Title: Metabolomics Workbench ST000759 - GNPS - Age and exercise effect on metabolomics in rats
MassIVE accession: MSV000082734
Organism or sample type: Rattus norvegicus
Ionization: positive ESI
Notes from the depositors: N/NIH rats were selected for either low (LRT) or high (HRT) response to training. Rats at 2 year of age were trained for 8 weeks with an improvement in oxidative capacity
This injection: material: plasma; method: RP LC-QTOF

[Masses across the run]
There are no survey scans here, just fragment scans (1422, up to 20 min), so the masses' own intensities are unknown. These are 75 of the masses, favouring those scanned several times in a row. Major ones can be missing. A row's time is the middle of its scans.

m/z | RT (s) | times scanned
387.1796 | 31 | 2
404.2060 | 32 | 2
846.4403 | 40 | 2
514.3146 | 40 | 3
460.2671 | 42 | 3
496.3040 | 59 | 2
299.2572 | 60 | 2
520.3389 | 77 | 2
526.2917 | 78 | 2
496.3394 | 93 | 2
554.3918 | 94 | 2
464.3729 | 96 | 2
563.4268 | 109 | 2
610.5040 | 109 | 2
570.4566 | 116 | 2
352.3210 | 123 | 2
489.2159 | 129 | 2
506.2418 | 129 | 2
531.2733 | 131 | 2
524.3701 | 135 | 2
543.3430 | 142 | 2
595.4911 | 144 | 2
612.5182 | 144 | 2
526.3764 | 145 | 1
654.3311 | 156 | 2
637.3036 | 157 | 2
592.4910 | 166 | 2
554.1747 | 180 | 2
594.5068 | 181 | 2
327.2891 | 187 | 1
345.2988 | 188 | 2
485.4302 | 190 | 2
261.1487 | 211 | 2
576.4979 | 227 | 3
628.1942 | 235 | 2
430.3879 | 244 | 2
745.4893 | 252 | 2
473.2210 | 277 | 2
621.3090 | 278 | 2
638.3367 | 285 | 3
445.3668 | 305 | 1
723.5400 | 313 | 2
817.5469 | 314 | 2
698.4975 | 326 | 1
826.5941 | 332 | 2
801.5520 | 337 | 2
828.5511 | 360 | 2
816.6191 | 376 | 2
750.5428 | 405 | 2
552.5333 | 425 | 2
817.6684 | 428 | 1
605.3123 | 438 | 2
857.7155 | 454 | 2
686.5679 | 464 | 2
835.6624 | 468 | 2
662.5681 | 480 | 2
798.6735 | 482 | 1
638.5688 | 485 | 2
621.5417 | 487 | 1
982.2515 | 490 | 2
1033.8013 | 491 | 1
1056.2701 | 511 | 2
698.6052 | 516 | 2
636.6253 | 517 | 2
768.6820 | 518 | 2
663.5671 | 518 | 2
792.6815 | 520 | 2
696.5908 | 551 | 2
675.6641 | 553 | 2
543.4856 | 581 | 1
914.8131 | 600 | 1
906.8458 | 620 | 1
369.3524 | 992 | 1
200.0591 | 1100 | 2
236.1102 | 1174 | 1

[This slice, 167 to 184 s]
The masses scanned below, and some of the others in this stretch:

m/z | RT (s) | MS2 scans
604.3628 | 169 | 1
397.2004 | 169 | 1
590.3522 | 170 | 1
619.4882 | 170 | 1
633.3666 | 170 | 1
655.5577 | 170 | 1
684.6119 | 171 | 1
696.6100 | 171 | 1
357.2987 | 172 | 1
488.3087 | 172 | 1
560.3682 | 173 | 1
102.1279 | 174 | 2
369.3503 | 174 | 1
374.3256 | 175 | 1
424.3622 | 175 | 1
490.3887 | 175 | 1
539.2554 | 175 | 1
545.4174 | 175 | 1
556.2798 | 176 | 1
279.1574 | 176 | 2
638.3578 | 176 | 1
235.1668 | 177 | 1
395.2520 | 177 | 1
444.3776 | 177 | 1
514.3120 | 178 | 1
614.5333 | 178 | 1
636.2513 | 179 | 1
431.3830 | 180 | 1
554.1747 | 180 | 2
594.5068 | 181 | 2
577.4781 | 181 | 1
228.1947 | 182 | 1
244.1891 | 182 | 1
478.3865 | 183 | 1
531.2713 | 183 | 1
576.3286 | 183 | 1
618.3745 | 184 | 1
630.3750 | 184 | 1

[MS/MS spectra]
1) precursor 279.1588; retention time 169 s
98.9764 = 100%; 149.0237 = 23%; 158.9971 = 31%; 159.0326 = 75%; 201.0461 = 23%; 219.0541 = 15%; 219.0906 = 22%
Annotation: Likely calcium adduct ion: CaC10H27N2O4+. Estimated probability 0.73.

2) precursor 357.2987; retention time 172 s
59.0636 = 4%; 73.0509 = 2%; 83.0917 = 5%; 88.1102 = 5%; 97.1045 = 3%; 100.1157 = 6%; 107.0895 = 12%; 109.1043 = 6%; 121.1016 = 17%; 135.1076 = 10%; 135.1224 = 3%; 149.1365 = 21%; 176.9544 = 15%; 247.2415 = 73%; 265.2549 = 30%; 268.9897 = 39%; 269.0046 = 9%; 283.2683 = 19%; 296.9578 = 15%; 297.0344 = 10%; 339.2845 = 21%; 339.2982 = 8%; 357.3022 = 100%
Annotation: C21H41O4+; most likely C21H40O4 as [M+H]+. No structure assigned.

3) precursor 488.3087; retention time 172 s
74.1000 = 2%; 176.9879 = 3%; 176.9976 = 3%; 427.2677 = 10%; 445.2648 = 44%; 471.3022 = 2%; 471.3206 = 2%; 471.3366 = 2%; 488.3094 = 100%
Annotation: Ion formula probably C23H48NNaO6P+.

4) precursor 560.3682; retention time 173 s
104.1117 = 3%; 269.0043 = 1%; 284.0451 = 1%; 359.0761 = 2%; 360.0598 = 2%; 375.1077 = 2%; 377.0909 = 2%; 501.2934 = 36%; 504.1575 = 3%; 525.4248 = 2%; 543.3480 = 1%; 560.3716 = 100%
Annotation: C27H56NNaO7P+; most likely C27H56NO7P as [M+Na]+. No structure assigned. Estimated probability 0.88. Class: Glycerophospholipids. A better scan would help confirm this.
Peak assignments: 560.3716 = C27H56NNaO7P+ (precursor); 501.2934 = C24H47NaO7P+

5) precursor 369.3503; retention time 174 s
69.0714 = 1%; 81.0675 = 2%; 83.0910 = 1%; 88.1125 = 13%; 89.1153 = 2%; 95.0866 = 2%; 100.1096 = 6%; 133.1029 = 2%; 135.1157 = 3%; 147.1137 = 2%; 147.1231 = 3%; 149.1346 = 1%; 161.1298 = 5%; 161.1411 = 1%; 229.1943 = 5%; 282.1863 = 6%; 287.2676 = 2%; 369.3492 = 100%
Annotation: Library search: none. No confident formula. Small ions: 95.0866 C7H11+, 88.1125 C5H14N+.

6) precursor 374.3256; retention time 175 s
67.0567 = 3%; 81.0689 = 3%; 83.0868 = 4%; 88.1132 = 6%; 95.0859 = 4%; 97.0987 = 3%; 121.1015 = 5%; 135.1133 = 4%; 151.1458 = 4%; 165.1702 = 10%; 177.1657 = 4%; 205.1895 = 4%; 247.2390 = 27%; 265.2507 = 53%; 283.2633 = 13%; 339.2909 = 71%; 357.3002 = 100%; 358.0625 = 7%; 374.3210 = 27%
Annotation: Appears at about the same time as scan 2, and together they fit one molecule, C21H40O4, as [M+H]+ there and [M+NH4]+ here. A weak lead: MG 18:1, C21H40O4, [M+NH4]+. Another ion of the same compound would help confirm this. Estimated probability 0.51.
Peak assignments: 357.3002 = C21H41O4+; 339.2909 = C21H39O3+; 283.2633 = C18H35O2+; 121.1015 = C9H13+; 95.0859 = C7H11+

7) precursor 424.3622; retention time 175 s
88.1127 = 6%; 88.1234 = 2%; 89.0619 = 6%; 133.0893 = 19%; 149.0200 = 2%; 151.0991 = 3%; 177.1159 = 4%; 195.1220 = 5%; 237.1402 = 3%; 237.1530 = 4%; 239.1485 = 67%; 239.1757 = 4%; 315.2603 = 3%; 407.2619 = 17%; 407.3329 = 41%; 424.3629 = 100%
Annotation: Composition C22H50NO6+; not identified further. A better scan would help confirm this. Estimated probability 0.94.
Peak assignments: 424.3629 = C22H50NO6+ (precursor); 239.1485 = C10H23O6+; 195.1220 = C8H19O5+

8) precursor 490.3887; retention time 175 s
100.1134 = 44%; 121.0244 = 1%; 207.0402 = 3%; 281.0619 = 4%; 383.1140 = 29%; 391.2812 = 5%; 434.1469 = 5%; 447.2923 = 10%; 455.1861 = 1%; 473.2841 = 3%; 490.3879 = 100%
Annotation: Ion formula probably C30H52NO4+. A better scan would help confirm this.

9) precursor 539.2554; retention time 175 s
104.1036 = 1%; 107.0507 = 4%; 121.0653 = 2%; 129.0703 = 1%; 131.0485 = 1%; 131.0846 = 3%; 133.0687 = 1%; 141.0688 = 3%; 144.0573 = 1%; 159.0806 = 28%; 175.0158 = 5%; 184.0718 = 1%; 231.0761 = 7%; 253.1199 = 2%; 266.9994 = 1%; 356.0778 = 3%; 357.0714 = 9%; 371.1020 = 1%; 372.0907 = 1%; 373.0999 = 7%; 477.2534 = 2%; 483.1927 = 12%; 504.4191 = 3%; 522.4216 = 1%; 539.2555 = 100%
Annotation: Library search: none. No confident formula. Small ions: 129.0703 C10H9+, 121.0653 C8H9O+.

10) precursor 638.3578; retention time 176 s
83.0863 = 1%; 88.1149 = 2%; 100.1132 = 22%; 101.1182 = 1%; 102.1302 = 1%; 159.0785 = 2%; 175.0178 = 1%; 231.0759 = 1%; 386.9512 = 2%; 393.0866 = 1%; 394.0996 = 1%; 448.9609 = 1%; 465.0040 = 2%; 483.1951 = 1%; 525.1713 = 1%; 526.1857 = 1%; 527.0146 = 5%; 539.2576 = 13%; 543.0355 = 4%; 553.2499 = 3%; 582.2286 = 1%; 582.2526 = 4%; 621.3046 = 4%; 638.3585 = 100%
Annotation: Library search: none. No confident formula. Small ions: 100.1132 C6H14N+, 83.0863 C6H11+.

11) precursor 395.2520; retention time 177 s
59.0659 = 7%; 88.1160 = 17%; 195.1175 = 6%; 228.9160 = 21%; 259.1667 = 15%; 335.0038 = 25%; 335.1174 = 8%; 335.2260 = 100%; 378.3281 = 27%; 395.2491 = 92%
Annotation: Comes out with scan 6, and together they fit one molecule, C21H40O4, as [M+NH4]+ there and [M+K]+ here. From this scan alone: Ion formula probably C24H36NaO3+. A better scan would help confirm this.

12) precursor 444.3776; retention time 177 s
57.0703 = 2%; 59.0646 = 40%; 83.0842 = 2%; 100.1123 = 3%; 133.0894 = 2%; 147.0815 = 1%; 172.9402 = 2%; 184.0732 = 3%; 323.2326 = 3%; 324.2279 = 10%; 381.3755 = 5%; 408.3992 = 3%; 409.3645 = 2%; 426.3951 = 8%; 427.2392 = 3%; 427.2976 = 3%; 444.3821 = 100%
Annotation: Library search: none. No confident formula. Small ions: 100.1123 C6H14N+, 57.0703 C4H9+.

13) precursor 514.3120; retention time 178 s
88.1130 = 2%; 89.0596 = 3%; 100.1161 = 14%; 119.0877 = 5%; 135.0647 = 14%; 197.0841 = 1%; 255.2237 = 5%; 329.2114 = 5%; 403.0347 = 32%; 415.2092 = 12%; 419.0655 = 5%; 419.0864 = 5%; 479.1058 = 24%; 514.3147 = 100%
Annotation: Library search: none. No confident formula. Small ions: 89.0596 C4H9O2+, 88.1130 C5H14N+.

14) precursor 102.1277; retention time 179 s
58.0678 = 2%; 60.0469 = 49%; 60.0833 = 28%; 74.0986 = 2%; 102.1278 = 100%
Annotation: Ion formula probably C6H16N+.

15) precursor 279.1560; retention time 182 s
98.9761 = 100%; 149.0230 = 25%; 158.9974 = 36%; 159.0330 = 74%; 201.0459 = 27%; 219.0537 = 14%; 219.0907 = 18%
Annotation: Likely calcium adduct ion: CaC10H27N2O4+. Estimated probability 0.73.

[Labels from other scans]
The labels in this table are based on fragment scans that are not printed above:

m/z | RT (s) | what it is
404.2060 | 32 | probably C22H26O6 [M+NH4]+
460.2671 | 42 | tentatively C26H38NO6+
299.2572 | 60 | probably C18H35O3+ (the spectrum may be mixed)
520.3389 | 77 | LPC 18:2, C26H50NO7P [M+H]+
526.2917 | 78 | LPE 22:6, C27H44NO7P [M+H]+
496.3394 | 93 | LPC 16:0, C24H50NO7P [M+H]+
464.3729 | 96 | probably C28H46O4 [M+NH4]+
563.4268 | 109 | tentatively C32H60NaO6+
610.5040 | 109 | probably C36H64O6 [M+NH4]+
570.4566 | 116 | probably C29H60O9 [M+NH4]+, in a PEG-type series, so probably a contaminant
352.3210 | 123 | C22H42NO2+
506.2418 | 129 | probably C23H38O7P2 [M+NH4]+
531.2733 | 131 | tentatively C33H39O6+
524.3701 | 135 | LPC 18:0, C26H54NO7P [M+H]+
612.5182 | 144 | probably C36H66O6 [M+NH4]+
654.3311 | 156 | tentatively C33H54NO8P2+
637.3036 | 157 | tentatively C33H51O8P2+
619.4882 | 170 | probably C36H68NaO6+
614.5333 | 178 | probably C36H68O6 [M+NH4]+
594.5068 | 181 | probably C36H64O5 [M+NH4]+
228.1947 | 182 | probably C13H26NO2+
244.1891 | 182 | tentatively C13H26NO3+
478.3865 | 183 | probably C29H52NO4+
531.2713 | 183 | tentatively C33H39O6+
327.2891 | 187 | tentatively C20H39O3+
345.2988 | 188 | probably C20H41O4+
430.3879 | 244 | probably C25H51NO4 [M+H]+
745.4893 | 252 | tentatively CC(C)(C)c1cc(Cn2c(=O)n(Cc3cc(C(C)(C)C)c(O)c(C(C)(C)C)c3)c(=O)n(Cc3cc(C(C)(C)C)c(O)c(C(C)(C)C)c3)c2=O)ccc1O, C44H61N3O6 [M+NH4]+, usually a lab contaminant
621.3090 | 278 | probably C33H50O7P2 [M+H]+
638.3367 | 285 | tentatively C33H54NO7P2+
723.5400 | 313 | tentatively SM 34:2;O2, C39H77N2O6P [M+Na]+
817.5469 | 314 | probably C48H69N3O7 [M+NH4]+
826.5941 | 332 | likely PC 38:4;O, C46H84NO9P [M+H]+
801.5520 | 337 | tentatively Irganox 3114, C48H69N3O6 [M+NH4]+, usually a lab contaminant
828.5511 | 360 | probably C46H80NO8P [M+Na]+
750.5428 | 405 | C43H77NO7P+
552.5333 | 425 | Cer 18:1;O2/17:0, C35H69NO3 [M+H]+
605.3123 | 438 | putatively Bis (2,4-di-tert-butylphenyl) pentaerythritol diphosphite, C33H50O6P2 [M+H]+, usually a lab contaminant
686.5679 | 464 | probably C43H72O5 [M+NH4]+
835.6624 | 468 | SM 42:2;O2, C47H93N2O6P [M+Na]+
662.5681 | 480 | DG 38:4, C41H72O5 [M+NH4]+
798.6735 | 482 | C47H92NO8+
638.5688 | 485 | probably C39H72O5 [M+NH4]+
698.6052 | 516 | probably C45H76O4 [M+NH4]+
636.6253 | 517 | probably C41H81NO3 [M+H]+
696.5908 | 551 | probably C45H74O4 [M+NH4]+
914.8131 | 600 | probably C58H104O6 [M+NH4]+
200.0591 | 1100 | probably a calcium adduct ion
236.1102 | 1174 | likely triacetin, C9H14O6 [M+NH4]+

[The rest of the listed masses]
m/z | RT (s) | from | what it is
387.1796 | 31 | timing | probably [M+H]+ of the molecule that gives 404.2060 (C22H26O6)
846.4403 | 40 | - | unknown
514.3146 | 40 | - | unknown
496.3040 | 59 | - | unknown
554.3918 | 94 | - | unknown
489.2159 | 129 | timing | probably [M+H]+ of the molecule that gives 506.2418 (C23H38O7P2)
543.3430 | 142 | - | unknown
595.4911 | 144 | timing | probably [M+H]+ of the molecule that gives 612.5182 (C36H66O6)
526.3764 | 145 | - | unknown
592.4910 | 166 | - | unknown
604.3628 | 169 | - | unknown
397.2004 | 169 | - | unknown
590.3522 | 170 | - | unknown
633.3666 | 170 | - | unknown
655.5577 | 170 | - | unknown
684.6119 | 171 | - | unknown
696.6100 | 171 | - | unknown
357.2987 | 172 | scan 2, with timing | probably [M+H]+ of the molecule that gives 374.3256 (tentatively MG 18:1)
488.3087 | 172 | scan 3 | tentatively C23H48NNaO6P+
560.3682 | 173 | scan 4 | probably C27H56NO7P [M+Na]+
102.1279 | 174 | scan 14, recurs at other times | tentatively C6H16N+ (perhaps background, or a peak's tail)
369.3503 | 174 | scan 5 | unknown
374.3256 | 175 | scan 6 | tentatively MG 18:1, C21H40O4 [M+NH4]+
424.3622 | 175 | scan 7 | probably C22H50NO6+
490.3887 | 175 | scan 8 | tentatively C30H52NO4+
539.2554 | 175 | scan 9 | unknown
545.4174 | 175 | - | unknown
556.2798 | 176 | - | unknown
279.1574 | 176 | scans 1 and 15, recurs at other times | probably a calcium adduct ion (perhaps background, or a peak's tail)
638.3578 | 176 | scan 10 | unknown
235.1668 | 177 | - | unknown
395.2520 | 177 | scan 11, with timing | tentatively C24H36NaO3+, though it may just be [M+K]+ of the molecule that gives 374.3256 (tentatively MG 18:1)
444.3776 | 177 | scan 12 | unknown
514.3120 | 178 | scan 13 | unknown
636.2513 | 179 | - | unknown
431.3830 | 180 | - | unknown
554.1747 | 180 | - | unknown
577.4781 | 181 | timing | probably [M+H]+ of the molecule that gives 594.5068 (C36H64O5)
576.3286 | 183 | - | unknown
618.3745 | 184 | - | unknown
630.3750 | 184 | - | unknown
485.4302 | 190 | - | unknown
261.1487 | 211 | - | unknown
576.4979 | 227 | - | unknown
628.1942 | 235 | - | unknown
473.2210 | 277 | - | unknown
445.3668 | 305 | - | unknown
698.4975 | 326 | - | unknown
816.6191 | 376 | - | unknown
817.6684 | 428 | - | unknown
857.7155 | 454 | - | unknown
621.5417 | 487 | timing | probably [M+H]+ of the molecule that gives 638.5688 (C39H72O5)
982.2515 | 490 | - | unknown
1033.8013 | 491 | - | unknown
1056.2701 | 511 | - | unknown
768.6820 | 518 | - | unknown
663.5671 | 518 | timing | probably [M+H-H2O]+ of the molecule that gives 698.6052 (C45H76O4)
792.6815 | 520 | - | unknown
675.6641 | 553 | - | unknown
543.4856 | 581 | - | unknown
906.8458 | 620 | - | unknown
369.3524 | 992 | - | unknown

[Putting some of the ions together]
- At 32 s, 2 masses probably come from one molecule, C22H26O6: 404.2060 [M+NH4]+ and 387.1796 [M+H]+.
- At 129 s, 2 masses probably come from one molecule, C23H38O7P2: 506.2418 [M+NH4]+ and 489.2159 [M+H]+.
- At 144 s, 2 masses probably come from one molecule, C36H66O6: 612.5182 [M+NH4]+ and 595.4911 [M+H]+.
- At 175 s, 2 masses probably come from one molecule, tentatively MG 18:1 (C21H40O4): 374.3256 [M+NH4]+ and 357.2987 [M+H]+.
- At 181 s, 2 masses probably come from one molecule, C36H64O5: 594.5068 [M+NH4]+ and 577.4781 [M+H]+.
- At 485 s, 2 masses probably come from one molecule, C39H72O5: 638.5688 [M+NH4]+ and 621.5417 [M+H]+.
- At 516 s, 2 masses probably come from one molecule, C45H76O4: 698.6052 [M+NH4]+ and 663.5671 [M+H-H2O]+.